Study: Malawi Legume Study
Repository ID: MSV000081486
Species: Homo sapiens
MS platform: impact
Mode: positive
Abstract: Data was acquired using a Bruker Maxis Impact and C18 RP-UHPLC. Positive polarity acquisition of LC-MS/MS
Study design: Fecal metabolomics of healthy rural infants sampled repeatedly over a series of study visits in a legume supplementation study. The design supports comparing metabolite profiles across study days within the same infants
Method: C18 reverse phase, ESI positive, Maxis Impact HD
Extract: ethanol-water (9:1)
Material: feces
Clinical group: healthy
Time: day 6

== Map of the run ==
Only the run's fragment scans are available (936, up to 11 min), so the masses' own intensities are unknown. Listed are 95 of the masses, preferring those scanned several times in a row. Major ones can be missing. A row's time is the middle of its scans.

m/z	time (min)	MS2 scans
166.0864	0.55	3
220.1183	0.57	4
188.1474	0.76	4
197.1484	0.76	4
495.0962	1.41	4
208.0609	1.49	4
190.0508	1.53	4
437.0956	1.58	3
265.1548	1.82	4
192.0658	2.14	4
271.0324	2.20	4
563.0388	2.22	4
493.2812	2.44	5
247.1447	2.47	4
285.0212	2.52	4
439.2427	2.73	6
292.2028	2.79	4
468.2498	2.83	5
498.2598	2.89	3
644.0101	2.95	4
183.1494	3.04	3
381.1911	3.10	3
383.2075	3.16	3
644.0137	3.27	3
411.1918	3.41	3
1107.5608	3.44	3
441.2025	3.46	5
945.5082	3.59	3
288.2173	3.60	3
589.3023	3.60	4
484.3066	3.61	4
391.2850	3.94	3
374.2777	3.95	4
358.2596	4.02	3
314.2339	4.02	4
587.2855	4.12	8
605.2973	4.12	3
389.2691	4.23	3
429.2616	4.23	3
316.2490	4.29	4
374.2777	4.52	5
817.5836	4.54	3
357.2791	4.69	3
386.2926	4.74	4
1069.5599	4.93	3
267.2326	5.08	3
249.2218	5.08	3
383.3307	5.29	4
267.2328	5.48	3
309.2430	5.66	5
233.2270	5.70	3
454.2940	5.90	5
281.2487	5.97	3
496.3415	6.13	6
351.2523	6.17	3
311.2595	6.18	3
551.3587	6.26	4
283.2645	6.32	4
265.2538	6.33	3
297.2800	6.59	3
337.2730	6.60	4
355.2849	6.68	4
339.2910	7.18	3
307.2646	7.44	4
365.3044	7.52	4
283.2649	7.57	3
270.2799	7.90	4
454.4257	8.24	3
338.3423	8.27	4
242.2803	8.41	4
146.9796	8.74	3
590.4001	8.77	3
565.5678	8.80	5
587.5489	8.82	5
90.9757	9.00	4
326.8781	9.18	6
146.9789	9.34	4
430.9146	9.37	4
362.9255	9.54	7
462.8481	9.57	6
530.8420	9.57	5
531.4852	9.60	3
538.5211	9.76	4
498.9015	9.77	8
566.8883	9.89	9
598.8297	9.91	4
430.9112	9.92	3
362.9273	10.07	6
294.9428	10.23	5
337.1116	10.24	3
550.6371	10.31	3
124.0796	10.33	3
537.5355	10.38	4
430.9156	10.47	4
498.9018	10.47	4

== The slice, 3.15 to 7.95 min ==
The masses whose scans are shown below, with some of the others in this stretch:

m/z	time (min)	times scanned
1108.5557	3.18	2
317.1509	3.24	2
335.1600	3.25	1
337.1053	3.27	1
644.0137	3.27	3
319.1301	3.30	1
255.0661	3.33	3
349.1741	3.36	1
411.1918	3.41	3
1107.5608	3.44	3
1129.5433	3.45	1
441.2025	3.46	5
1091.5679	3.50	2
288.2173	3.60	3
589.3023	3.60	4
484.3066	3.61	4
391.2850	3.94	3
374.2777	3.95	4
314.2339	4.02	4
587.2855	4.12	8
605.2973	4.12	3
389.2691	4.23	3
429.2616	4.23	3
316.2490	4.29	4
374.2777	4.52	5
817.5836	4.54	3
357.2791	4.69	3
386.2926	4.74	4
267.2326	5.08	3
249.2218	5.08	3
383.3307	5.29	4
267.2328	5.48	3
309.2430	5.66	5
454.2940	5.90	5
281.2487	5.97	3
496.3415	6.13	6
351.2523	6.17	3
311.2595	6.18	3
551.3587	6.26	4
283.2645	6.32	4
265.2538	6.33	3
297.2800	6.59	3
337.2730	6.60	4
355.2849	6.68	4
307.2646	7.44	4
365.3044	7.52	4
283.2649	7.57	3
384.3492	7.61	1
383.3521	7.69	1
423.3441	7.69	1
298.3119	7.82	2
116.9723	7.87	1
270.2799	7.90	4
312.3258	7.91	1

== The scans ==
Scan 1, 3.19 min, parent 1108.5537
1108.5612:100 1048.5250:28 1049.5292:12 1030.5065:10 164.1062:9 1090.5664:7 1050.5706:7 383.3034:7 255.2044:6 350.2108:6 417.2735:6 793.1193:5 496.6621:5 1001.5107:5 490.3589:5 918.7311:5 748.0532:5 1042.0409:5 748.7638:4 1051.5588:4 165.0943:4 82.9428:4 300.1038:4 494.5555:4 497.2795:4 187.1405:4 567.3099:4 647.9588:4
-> Best ion formula, uncertain: C52H86NO24+. This scan alone may not settle the call.

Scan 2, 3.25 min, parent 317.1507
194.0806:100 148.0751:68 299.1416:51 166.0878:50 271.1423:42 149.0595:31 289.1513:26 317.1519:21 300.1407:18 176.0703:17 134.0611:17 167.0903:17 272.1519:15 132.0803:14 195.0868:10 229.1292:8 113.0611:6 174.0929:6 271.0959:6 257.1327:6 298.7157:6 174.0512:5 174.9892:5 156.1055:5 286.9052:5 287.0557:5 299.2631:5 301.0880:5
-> Ion formula C17H21N2O4+; adduct and structure open. This scan alone may not settle the call.
Peaks:
  132.0803 = C9H10N+ (C8H11NO4 lost)
  134.0611 = C8H8NO+ (C9H13NO3 lost)
  148.0751 = C9H10NO+ (C8H11NO3 lost)
  149.0595 = C9H9O2+ (C8H12N2O2 lost)
  176.0703 = C10H10NO2+ (C7H11NO2 lost)
  194.0806 = C10H12NO3+ (C7H9NO lost)
  271.0959 = C16H15O4+ (CH6N2 lost)
  272.1519 = C16H20N2O2+•
  317.1519 = C17H21N2O4+ (precursor)

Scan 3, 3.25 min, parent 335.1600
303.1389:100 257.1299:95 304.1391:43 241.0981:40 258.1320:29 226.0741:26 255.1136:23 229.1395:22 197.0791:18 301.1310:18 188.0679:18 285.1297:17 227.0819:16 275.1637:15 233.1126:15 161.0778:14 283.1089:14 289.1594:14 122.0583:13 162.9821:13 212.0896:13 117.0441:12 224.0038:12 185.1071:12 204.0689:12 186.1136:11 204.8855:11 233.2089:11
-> Best ion formula, uncertain: C17H23N2O5+. This scan alone may not settle the call.

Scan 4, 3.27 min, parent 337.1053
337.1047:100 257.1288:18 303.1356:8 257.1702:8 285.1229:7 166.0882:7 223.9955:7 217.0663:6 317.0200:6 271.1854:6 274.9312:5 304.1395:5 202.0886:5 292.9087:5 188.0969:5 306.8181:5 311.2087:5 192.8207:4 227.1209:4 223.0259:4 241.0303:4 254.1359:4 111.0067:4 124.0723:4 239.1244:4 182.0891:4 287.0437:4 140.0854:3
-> Best ion formula, uncertain: C18H18NaO5+. Another ion of the same compound would help confirm this.

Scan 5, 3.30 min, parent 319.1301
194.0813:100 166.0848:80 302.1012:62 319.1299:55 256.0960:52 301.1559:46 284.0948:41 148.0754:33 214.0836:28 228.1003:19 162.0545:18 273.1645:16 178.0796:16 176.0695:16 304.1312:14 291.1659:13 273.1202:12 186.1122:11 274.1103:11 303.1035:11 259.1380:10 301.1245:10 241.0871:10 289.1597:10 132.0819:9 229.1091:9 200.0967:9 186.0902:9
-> Best ion formula, uncertain: C16H19N2O5+. This scan alone may not settle the call.
Peaks:
  132.0819 = C9H10N+ (C7H9NO5 lost)
  148.0754 = C9H10NO+ (C7H9NO4 lost)
  162.0545 = C9H8NO2+ (C7H11NO3 lost)
  194.0813 = C10H12NO3+ (C6H7NO2 lost)
  214.0836 = C10H14O5+•
  228.1003 = C11H16O5+•
  241.0871 = C15H13O3+ (CH6N2O2 lost)
  256.0960 = C15H14NO3+ (CH5NO2 lost)
  319.1299 = C16H19N2O5+ (precursor)

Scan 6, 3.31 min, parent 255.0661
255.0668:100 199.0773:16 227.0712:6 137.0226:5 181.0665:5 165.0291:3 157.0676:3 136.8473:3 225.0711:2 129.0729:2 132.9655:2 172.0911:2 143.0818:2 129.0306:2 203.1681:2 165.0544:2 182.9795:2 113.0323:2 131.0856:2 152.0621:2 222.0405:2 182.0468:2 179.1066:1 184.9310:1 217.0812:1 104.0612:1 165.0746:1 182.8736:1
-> Likely formula C15H10O4 ([M+H]+, ion C15H11O4+).

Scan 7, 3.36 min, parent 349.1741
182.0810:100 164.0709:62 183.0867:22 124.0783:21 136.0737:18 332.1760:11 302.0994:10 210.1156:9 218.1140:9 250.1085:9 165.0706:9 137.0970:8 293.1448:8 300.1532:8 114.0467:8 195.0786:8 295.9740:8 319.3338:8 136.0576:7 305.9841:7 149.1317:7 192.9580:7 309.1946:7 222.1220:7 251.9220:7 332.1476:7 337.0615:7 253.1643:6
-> Likely formula C18H24N2O5 ([M+H]+, ion C18H25N2O5+). This scan alone may not settle the call.
Peaks:
  137.0970 = C9H13O+
  164.0709 = C9H10NO2+ (C9H15NO3 lost)
  165.0706 = C13H9+
  182.0810 = C9H12NO3+ (C9H13NO2 lost)
  250.1085 = C13H16NO4+ (C5H9NO lost)

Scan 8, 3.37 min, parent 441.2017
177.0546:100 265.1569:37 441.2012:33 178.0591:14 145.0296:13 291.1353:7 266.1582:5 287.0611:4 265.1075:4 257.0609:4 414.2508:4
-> [M+H]+ of C24H28N2O6; probably Diferuloyl putrescine, COc1cc(C=CC(=O)NCCCCNC(=O)C=Cc2ccc(O)c(OC)c2)ccc1O or a near isomer.
Chance of each structure for C24H28N2O6 [M+H]+:
  Diferuloyl putrescine, COc1cc(C=CC(=O)NCCCCNC(=O)C=Cc2ccc(O)c(OC)c2)ccc1O, p=0.45
  COc1ccc(C=CC(=O)NCCCCNC(=O)C=Cc2ccc(OC)c(O)c2)cc1O, p=0.12
  something else, p=0.43
Peaks:
  145.0296 = C9H5O2+
  177.0546 = C10H9O3+
  265.1075 = C14H17O5+ (C10H12N2O lost)
  291.1353 = C15H19N2O4+ (C9H10O2 lost)
  441.2012 = C24H29N2O6+ (precursor)

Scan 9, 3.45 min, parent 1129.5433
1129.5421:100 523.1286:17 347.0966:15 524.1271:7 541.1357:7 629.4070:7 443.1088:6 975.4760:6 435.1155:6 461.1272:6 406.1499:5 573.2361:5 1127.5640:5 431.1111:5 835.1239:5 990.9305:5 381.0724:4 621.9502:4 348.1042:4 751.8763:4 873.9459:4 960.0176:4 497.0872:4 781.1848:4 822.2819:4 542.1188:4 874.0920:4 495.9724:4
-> Ion formula C53H86NaO24+; adduct and structure open. Another ion of the same compound would help confirm this.

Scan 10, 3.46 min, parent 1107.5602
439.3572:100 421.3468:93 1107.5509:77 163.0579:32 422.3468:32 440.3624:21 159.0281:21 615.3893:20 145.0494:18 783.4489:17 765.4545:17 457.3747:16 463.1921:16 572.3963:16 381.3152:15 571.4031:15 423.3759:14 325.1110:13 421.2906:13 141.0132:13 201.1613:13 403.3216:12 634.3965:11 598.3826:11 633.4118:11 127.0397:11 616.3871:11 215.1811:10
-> Fragments with one fitting formula: 127.0397 C6H7O3+. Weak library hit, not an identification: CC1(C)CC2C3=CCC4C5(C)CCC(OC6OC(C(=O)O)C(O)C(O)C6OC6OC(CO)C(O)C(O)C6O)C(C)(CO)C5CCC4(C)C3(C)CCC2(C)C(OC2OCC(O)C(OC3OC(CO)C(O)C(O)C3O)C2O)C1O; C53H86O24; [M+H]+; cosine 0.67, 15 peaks.

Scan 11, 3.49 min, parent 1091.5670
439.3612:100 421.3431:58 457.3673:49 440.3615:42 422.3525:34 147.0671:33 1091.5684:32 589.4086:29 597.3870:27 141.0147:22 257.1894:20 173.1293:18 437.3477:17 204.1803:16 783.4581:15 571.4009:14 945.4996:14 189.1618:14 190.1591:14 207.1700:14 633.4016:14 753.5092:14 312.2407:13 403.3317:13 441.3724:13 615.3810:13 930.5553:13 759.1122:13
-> Likely formula C53H86O23 ([M+H]+, ion C53H87O23+).

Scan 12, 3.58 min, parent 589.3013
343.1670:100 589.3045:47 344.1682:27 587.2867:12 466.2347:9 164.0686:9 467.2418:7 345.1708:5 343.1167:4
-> Tentatively C=CC1=C(C)C(CC2=NC(=Cc3[nH]c(CC4NC(=O)C(C)=C4CC)c(C)c3CCC(=O)O)C(CCC(=O)O)=C2C)NC1=O (C33H40N4O6, [M+H]+).
Chance of each structure for C33H40N4O6 [M+H]+:
  C=CC1=C(C)C(CC2=NC(=Cc3[nH]c(CC4NC(=O)C(C)=C4CC)c(C)c3CCC(=O)O)C(CCC(=O)O)=C2C)NC1=O, p=0.58
  something else, p=0.42
Peaks:
  343.1670 = C19H23N2O4+
  466.2347 = C26H32N3O5+ (C7H9NO lost)
  589.3045 = C33H41N4O6+ (precursor)

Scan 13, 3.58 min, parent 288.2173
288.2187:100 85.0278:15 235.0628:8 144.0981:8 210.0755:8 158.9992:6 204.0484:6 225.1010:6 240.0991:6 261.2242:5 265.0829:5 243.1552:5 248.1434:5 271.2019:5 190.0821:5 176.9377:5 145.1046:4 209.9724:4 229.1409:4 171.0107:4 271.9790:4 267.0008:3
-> Ion formula C15H30NO4+; adduct and structure open.

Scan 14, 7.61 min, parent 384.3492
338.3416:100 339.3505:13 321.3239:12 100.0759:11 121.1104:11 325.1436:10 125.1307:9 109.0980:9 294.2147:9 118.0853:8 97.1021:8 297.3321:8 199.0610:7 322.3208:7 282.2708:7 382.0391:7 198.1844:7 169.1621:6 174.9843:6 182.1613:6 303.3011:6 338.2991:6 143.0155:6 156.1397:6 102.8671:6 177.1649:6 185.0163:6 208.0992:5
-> Best ion formula, uncertain: C23H46NO3+.
Peaks:
  97.1021 = C7H13+
  100.0759 = C5H10NO+
  177.1649 = C13H21+
  338.3416 = C22H44NO+ (CH2O2 lost)

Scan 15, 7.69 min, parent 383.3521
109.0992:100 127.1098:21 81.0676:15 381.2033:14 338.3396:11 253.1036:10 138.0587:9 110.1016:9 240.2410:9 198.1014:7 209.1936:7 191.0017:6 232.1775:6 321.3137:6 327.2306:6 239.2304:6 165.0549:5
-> Ion formula C24H47O3+; adduct and structure open. This scan alone may not settle the call. Much of the strong signal is not assigned to this ion.

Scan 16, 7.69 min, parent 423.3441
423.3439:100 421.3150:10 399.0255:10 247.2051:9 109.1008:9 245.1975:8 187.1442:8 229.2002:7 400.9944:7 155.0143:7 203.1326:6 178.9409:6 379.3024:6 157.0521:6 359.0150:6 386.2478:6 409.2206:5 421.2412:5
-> Best ion formula, uncertain: C24H48NaO4+. Another ion of the same compound would help confirm this.

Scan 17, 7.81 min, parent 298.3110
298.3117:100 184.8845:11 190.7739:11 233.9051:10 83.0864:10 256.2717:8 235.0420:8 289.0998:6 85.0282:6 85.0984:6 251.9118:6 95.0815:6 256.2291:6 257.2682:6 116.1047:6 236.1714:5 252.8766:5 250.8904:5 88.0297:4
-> Best ion formula, uncertain: C19H40NO+.

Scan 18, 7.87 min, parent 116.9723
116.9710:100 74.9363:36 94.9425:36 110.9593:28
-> Likely inorganic or metal-containing ion.

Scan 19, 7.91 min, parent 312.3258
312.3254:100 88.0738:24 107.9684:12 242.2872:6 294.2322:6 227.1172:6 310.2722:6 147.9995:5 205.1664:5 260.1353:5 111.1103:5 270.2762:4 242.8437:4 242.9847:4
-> Ion formula C20H42NO+; adduct and structure open. This scan alone may not settle the call.

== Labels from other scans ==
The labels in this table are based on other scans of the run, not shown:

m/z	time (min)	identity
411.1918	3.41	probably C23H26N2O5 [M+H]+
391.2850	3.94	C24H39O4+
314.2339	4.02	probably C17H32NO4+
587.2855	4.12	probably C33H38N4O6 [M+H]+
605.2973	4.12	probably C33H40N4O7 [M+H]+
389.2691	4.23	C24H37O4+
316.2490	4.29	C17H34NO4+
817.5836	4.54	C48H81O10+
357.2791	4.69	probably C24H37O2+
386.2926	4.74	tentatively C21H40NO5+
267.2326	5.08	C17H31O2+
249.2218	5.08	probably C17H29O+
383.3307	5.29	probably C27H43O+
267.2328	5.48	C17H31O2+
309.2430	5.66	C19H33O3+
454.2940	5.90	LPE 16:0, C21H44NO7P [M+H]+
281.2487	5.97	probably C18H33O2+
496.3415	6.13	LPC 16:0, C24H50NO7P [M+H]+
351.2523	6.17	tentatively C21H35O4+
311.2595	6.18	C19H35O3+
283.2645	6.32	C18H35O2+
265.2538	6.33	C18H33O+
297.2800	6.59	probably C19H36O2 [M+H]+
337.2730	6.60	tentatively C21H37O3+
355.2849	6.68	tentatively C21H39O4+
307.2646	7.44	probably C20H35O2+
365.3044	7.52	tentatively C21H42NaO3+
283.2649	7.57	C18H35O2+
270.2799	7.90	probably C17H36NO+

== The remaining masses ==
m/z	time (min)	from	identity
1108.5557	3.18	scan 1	tentatively C52H86NO24+
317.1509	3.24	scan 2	probably C17H21N2O4+
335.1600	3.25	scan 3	tentatively C17H23N2O5+
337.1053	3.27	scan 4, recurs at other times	tentatively C18H18NaO5+ (perhaps background, or a peak's tail)
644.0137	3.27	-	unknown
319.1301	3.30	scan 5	tentatively C16H19N2O5+
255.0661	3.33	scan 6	probably C15H10O4 [M+H]+
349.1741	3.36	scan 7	probably C18H24N2O5 [M+H]+
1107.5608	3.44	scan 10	unknown
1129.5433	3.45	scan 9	probably C53H86NaO24+
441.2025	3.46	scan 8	likely Diferuloyl putrescine or an isomer, C24H28N2O6 [M+H]+
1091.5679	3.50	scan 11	probably C53H86O23 [M+H]+
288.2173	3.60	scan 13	probably C15H30NO4+
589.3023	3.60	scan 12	tentatively C=CC1=C(C)C(CC2=NC(=Cc3[nH]c(CC4NC(=O)C(C)=C4CC)c(C)c3CCC(=O)O)C(CCC(=O)O)=C2C)NC1=O, C33H40N4O6 [M+H]+
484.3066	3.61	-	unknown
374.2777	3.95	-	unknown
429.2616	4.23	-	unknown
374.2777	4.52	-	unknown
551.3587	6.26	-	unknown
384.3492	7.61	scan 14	tentatively C23H46NO3+
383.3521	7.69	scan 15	probably C24H47O3+ (the spectrum may be mixed)
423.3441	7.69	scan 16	tentatively C24H48NaO4+
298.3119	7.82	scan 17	tentatively C19H40NO+
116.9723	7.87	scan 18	probably an inorganic or metal-containing ion
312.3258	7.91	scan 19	probably C20H42NO+